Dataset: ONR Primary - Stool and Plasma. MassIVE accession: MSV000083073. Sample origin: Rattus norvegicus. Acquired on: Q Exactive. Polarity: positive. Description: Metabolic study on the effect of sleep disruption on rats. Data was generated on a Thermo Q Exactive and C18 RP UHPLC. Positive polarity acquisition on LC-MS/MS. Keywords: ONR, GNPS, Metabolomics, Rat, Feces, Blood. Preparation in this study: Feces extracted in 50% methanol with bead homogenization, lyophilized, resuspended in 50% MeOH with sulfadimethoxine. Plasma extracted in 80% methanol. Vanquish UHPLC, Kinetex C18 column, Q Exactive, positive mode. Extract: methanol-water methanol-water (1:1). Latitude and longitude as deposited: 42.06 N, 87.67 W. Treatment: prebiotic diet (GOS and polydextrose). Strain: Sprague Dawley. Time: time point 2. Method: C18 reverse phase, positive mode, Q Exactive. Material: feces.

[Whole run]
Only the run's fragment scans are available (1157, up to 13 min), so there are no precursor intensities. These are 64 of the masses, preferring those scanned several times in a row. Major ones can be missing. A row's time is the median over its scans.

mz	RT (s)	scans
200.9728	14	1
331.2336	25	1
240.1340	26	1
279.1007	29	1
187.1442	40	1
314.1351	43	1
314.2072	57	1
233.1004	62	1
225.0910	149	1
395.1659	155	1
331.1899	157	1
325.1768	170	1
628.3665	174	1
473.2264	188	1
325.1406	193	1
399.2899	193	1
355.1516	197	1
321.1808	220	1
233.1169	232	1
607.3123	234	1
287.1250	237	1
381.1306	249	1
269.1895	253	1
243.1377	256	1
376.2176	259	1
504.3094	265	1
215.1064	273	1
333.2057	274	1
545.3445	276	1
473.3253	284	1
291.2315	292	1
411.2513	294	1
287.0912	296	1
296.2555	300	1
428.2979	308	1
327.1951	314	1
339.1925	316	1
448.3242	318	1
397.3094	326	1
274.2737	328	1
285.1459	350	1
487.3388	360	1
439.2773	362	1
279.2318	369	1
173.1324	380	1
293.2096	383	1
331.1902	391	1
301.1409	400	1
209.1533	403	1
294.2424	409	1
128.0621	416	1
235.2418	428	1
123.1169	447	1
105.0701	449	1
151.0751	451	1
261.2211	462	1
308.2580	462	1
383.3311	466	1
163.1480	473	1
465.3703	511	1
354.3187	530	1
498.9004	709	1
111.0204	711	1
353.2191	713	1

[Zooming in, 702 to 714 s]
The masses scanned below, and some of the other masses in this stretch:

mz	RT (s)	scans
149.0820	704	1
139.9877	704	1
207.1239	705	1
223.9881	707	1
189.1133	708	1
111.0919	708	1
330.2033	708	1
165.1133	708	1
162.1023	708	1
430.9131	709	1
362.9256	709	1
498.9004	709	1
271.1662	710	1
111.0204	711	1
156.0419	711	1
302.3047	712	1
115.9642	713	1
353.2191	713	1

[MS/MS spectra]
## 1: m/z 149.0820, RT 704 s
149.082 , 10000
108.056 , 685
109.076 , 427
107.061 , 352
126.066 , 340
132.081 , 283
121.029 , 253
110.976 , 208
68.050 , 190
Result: Composition C7H9N4+; not identified further.
Assigned peaks: 149.082: C7H9N4+ (precursor); 109.076: C6H9N2+ loss of CN2; 108.056: C5H6N3+ loss of C2H3N; 107.061: C6H7N2+ loss of CH2N2; 68.050: C4H6N+ loss of C3H3N3

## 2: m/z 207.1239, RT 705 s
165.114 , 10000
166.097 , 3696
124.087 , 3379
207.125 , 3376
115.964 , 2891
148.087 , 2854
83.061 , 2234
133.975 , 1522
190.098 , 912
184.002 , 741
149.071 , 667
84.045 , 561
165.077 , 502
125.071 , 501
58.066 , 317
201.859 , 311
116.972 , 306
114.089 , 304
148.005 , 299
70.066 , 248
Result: Composition C10H15N4O+; not identified further.
Assigned peaks: 207.125: C10H15N4O+ (precursor); 190.098: C10H12N3O+ loss of NH3; 166.097: C8H12N3O+ loss of C2H3N; 165.114: C8H13N4+ loss of C2H2O; 165.077: C7H9N4O+ loss of C3H6; 149.071: C8H9N2O+ loss of C2H6N2; 148.087: C8H10N3+ loss of C2H5NO; 125.071: C6H9N2O+ loss of C4H6N2; 124.087: C6H10N3+ loss of C4H5NO; 84.045: C4H6NO+; 83.061: C4H7N2+

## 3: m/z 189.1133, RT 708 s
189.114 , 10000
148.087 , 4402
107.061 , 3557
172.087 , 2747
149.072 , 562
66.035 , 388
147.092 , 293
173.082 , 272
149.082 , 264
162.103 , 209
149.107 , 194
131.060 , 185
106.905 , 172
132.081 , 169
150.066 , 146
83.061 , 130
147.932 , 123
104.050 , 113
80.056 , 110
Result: Composition C10H13N4+; not identified further.
Assigned peaks: 189.114: C10H13N4+ (precursor); 173.082: C9H9N4+ loss of CH4; 172.087: C10H10N3+ loss of NH3; 162.103: C9H12N3+ loss of HCN; 149.107: C9H13N2+ loss of CN2; 149.082: C7H9N4+ loss of C3H4; 148.087: C8H10N3+ loss of C2H3N; 147.092: C9H11N2+ loss of CH2N2; 131.060: C8H7N2+ loss of C2H6N2; 107.061: C6H7N2+ loss of C4H6N2; 66.035: C4H4N+

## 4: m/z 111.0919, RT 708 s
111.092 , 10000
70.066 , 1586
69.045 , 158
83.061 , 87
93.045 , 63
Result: Composition C6H11N2+; not identified further.
Assigned peaks: 111.092: C6H11N2+ (precursor); 83.061: C4H7N2+ loss of C2H4; 70.066: C4H8N+ loss of C2H3N; 69.045: C3H5N2+ loss of C3H6

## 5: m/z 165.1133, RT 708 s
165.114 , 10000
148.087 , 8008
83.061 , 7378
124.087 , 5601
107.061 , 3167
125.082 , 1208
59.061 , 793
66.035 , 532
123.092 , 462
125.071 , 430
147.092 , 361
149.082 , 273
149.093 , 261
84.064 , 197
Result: Composition C8H13N4+; not identified further.
Assigned peaks: 165.114: C8H13N4+ (precursor); 148.087: C8H10N3+ loss of NH3; 125.082: C5H9N4+ loss of C3H4; 124.087: C6H10N3+ loss of C2H3N; 123.092: C7H11N2+ loss of CH2N2; 107.061: C6H7N2+ loss of C2H6N2; 83.061: C4H7N2+ loss of C4H6N2; 66.035: C4H4N+ loss of C4H9N3; 59.061: C2H7N2+

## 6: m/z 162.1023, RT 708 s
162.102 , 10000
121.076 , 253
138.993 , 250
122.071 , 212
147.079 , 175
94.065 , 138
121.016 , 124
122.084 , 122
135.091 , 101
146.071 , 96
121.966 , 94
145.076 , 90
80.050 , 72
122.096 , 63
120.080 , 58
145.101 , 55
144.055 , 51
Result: Composition C9H12N3+; not identified further.
Assigned peaks: 162.102: C9H12N3+ (precursor); 147.079: C8H9N3+•; 146.071: C8H8N3+ loss of CH4; 145.076: C9H9N2+ loss of NH3; 135.091: C8H11N2+ loss of HCN; 122.096: C8H12N+ loss of CN2; 122.084: C7H10N2+•; 122.071: C6H8N3+ loss of C3H4; 121.076: C7H9N2+ loss of C2H3N; 120.080: C8H10N+ loss of CH2N2; 94.065: C6H8N+ loss of C3H4N2; 80.050: C5H6N+ loss of C4H6N2

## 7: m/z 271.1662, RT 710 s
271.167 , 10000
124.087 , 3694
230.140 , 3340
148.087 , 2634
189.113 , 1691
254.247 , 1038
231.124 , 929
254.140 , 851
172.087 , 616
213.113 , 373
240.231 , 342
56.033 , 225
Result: Composition C14H19N6+; not identified further. This ion alone may not settle the call.
Assigned peaks: 271.167: C14H19N6+ (precursor); 254.140: C14H16N5+ loss of NH3; 230.140: C12H16N5+ loss of C2H3N; 213.113: C12H13N4+ loss of C2H6N2; 189.113: C10H13N4+ loss of C4H6N2; 172.087: C10H10N3+ loss of C4H9N3; 148.087: C8H10N3+; 124.087: C6H10N3+

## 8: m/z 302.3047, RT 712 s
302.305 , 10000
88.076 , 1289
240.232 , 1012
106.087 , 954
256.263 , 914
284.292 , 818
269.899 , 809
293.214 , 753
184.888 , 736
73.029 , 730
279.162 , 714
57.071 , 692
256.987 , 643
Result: Composition C18H40NO2+; not identified further.
Assigned peaks: 302.305: C18H40NO2+ (precursor); 256.263: C16H34NO+ loss of C2H6O; 240.232: C15H30NO+; 106.087: C4H12NO2+; 88.076: C4H10NO+; 73.029: C3H5O2+; 57.071: C4H9+

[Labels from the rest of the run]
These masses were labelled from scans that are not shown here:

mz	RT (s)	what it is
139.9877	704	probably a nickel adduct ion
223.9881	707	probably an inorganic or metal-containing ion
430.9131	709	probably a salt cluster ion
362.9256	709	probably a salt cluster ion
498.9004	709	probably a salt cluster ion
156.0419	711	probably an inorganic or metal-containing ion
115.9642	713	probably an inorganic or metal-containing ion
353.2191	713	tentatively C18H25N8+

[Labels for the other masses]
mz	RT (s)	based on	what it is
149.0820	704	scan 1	C7H9N4+
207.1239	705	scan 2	C10H15N4O+
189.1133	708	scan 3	C10H13N4+
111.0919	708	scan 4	C6H11N2+
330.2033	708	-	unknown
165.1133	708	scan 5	C8H13N4+
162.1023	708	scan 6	C9H12N3+
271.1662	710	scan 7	probably C14H19N6+
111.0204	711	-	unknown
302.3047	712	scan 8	C18H40NO2+